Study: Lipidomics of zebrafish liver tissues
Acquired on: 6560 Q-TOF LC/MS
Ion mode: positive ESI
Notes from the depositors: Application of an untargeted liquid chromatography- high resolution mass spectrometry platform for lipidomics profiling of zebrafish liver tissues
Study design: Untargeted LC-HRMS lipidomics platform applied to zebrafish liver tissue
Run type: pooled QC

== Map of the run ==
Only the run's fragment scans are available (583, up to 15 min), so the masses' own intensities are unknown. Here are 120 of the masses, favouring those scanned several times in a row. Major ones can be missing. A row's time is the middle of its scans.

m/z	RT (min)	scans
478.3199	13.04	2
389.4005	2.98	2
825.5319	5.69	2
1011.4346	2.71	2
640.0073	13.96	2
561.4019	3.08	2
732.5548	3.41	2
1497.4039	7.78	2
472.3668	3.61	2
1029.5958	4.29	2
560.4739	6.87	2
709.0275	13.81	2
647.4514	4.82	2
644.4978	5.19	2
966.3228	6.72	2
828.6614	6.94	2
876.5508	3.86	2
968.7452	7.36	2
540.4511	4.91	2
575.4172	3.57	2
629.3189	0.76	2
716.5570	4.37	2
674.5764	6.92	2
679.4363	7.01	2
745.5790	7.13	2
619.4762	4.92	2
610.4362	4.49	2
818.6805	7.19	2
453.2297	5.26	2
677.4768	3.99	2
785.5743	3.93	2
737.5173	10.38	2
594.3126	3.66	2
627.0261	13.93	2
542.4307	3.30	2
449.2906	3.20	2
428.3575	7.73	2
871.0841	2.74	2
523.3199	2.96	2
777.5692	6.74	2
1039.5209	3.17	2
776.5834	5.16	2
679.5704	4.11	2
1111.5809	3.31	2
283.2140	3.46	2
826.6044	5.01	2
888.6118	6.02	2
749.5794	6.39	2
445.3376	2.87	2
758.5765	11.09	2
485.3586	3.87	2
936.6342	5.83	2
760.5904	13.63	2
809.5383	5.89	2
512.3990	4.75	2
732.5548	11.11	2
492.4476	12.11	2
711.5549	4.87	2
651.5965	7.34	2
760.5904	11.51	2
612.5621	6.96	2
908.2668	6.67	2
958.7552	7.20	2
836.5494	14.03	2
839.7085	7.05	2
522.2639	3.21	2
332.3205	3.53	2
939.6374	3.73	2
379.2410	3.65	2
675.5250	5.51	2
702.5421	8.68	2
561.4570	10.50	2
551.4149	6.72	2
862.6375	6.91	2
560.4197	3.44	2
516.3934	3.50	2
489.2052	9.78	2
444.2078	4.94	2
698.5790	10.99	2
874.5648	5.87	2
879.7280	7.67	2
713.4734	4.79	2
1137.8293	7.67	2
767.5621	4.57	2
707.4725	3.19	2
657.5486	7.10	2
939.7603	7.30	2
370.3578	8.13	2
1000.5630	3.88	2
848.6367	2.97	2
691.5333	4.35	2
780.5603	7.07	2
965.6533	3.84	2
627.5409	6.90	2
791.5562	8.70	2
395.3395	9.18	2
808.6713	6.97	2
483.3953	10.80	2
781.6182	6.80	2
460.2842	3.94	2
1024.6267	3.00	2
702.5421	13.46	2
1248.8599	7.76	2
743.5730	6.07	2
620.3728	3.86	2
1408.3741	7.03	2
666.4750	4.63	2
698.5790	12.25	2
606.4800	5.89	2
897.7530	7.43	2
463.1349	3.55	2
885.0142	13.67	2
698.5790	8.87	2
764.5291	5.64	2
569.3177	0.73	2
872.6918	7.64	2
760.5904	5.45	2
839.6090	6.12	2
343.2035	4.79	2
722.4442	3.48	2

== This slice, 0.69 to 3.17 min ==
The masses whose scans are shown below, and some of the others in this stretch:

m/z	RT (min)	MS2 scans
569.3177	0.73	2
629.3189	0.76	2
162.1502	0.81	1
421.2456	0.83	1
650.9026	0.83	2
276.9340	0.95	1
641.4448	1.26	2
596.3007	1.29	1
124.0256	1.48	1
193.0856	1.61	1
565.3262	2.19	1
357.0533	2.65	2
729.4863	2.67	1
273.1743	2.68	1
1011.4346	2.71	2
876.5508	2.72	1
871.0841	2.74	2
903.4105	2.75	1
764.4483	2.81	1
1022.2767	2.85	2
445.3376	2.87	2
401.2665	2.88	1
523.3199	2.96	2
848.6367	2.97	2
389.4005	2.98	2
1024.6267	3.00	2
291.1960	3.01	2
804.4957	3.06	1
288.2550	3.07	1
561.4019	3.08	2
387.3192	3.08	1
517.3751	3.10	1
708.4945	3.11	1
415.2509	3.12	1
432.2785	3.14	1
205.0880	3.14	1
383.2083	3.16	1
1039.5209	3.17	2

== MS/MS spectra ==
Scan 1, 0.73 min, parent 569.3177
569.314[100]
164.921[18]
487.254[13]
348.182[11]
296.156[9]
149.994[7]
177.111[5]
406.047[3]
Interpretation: Ion formula C24H50NaO13+; adduct and structure open. This ion alone may not settle the call.

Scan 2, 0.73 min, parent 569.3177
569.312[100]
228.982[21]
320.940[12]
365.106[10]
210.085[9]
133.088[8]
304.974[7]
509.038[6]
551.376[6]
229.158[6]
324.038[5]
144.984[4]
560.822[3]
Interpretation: Ion formula C24H50NaO13+; adduct and structure open. This ion alone may not settle the call.

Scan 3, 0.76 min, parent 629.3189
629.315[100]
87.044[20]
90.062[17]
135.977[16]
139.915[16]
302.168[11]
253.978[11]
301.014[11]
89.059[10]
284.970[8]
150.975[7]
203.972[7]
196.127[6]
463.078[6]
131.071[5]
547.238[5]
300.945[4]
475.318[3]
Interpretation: By mass alone: 131.071 C6H11O3+, 89.059 C4H9O2+, 87.044 C4H7O2+. Commonly read as 89.059 (polyethylene glycol unit), though other structures fit. Formula: undetermined. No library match.

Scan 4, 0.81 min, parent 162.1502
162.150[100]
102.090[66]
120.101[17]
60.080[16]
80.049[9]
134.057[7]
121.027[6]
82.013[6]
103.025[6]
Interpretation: Likely formula C8H19NO2 ([M+H]+, ion C8H20NO2+). Confidence 0.96.
Fragment ions:
60.080 = C3H10N+
102.090 = C5H12NO+ (C3H8O lost)
120.101 = C5H14NO2+ (C3H6 lost)
162.150 = precursor

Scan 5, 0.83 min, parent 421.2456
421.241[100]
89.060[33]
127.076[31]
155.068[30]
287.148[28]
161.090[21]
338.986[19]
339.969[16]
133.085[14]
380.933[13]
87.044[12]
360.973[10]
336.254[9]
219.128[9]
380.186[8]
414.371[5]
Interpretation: By mass alone: 89.060 C4H9O2+, 87.044 C4H7O2+. Commonly read as 89.060 (polyethylene glycol unit), though other structures fit. Formula: undetermined. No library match.

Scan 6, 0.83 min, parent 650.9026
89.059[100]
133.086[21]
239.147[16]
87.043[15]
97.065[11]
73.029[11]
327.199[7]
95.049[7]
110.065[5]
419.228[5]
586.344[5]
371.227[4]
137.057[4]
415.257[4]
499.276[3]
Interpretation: By mass alone: 89.059 C4H9O2+, 87.043 C4H7O2+, 73.029 C3H5O2+. Commonly read as 89.059 (polyethylene glycol unit), though other structures fit. Formula: undetermined. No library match.

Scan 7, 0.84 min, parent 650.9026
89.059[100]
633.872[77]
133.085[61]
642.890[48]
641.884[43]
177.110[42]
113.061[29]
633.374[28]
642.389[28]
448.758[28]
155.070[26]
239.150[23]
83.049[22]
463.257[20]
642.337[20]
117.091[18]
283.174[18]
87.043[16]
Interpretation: Precursor loses NH3 to 633.872. By mass alone: 117.091 C6H13O2+, 89.059 C4H9O2+, 87.043 C4H7O2+. Commonly read as 89.059 (polyethylene glycol unit), though other structures fit. Formula: undetermined. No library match.

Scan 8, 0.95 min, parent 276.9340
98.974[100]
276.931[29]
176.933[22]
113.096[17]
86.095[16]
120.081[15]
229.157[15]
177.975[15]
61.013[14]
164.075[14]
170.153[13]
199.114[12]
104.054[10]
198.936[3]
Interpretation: Formula: undetermined. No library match.

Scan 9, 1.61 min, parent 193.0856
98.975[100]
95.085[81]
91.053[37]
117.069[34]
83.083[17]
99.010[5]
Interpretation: By mass alone: 117.069 C9H9+, 95.085 C7H11+. Formula: undetermined. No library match.

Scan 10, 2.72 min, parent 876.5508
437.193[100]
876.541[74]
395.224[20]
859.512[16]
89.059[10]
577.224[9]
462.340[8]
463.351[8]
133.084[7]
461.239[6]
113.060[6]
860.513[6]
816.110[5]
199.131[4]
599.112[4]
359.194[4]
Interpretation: Precursor loses NH3 to 859.512. By mass alone: 89.059 C4H9O2+. Formula: undetermined. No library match.

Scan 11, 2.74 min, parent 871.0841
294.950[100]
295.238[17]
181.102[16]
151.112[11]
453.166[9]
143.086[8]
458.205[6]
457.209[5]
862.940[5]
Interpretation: By mass alone: 151.112 C10H15O+, 143.086 C11H11+. Formula: undetermined. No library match.

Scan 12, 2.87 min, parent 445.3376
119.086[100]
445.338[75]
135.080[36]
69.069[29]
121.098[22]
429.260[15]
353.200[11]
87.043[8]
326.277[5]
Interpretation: By mass alone: 119.086 C9H11+, 87.043 C4H7O2+, 69.069 C5H9+. Formula: undetermined. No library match.

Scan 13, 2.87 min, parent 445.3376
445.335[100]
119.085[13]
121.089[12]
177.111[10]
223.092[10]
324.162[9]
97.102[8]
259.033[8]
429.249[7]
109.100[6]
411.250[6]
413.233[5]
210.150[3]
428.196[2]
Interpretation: By mass alone: 119.085 C9H11+, 109.100 C8H13+, 97.102 C7H13+. Formula: undetermined. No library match.

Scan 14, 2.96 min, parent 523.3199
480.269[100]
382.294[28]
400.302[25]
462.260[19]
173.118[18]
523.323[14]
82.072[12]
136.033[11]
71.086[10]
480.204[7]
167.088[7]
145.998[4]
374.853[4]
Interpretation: Precursor loses C2H8NO4P to 382.294. By mass alone: 173.118 C9H17O3+, 71.086 C5H11+. Formula: undetermined. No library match.

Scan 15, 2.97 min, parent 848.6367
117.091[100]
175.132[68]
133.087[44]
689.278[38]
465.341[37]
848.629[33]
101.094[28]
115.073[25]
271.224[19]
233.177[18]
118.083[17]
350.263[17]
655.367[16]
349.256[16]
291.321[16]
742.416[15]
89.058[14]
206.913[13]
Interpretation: Best ion formula, uncertain: C42H90NO15+. A better scan would help confirm this. Confidence 0.79.
Fragment ions:
117.091 = C6H13O2+
175.132 = C9H19O3+
233.177 = C15H23NO+•
465.341 = C24H49O8+
848.629 = precursor

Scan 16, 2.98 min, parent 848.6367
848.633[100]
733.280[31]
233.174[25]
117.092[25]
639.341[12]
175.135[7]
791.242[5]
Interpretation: Best ion formula, uncertain: C42H90NO15+. A better scan would help confirm this.

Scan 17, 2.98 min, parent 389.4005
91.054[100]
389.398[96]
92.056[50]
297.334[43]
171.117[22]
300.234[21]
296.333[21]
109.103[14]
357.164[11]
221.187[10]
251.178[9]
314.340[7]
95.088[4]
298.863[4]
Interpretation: Ion formula C27H50N+; adduct and structure open. What was isolated is the M+1 isotope of that ion.

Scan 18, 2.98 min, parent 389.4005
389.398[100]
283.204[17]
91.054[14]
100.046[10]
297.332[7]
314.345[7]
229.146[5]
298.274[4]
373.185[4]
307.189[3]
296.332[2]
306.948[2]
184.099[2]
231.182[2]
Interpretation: Best ion formula, uncertain: C27H50N+. What was isolated is the M+1 isotope of that ion.

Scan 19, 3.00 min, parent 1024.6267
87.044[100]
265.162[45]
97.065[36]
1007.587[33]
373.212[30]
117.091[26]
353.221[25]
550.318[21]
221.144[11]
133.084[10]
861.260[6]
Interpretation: Precursor loses NH3 to 1007.587. By mass alone: 97.065 C6H9O+, 87.044 C4H7O2+. Formula: undetermined. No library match.

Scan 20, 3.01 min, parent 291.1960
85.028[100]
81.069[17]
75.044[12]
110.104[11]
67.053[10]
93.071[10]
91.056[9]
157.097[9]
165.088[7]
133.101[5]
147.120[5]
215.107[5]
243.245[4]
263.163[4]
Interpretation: Best ion formula, uncertain: C18H27O3+. A better scan would help confirm this. Confidence 0.82.
Fragment ions:
75.044 = C3H7O2+
81.069 = C6H9+
85.028 = C4H5O2+
133.101 = C10H13+

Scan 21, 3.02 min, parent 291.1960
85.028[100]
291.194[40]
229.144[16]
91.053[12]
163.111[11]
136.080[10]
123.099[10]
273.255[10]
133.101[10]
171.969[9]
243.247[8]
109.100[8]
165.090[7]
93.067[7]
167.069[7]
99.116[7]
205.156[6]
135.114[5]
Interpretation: Best ion formula, uncertain: C18H27O3+. A better scan would help confirm this. Confidence 0.82.
Fragment ions:
85.028 = C4H5O2+
99.116 = C7H15+
133.101 = C10H13+
163.111 = C11H15O+
165.090 = C10H13O2+
167.069 = C9H11O3+
291.194 = precursor

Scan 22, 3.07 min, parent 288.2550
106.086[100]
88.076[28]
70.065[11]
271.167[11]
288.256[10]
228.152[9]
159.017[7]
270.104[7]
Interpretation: Lauryl diethanolamide, CCCCCCCCCCCC(=O)N(CCO)CCO or a close isomer (C16H33NO3, [M+H]+). Confidence 0.95.
Fragment ions:
70.065 = C4H8N+
88.076 = C4H10NO+
106.086 = C4H12NO2+
288.256 = precursor
Structure candidates for C16H33NO3 [M+H]+, most likely first:
Lauryl diethanolamide, CCCCCCCCCCCC(=O)N(CCO)CCO (15%)
other (85%)

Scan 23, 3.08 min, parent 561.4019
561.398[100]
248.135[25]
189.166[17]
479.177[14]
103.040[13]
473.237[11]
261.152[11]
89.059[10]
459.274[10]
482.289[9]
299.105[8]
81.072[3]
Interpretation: Ion formula C28H58NaO9+; adduct and structure open. This ion alone may not settle the call.

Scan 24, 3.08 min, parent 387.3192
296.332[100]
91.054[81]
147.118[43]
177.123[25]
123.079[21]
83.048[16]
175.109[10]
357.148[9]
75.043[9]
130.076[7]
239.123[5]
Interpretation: By mass alone: 91.054 C7H7+, 75.043 C3H7O2+. Commonly read as 91.054 (benzyl or tropylium), though other structures fit. Formula: undetermined. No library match.

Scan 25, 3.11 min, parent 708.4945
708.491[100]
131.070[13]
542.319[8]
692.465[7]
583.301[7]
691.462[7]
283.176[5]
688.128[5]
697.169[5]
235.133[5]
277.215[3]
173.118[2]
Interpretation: Best ion formula, uncertain: C36H70NO12+. This spectrum alone may not be enough to confirm it. Confidence 0.56.
Fragment ions:
131.070 = C6H11O3+
173.118 = C9H17O3+
235.133 = C14H19O3+
277.215 = C18H29O2+
283.176 = C12H27O7+
542.319 = C24H48NO12+
691.462 = C36H67O12+ (NH3 lost)
708.491 = precursor

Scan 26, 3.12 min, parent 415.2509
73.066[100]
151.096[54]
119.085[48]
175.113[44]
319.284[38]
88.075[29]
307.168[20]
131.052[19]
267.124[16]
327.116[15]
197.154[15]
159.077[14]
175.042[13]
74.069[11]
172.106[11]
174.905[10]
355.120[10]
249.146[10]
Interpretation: By mass alone: 119.085 C9H11+, 88.075 C4H10NO+. Formula: undetermined. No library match.

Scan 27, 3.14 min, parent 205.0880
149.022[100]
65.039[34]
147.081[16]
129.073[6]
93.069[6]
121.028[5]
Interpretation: Ion formula C12H13O3+; adduct and structure open.

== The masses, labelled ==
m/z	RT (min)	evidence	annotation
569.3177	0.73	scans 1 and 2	probably C24H50NaO13+
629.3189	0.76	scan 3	unknown
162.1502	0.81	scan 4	probably C8H19NO2 [M+H]+
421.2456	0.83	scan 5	unknown
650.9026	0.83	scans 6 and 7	unknown
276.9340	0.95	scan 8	unknown
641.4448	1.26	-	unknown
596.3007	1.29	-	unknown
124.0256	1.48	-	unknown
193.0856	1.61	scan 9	unknown
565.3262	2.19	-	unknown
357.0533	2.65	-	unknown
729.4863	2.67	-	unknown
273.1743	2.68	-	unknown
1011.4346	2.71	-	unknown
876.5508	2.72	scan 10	unknown
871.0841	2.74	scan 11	unknown
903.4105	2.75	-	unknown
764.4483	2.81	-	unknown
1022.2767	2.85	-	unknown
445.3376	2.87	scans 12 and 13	unknown
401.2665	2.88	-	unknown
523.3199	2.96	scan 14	unknown
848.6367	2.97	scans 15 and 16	tentatively C42H90NO15+
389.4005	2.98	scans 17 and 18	perhaps an isotope peak of C27H50N+
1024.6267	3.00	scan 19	unknown
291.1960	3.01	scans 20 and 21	tentatively C18H27O3+
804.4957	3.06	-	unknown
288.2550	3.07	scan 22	Lauryl diethanolamide or an isomer, C16H33NO3 [M+H]+, usually a lab contaminant
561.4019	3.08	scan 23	probably C28H58NaO9+
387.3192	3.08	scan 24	unknown
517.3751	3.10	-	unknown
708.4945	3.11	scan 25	tentatively C36H70NO12+
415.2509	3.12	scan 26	unknown
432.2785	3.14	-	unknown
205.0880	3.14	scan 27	probably C12H13O3+
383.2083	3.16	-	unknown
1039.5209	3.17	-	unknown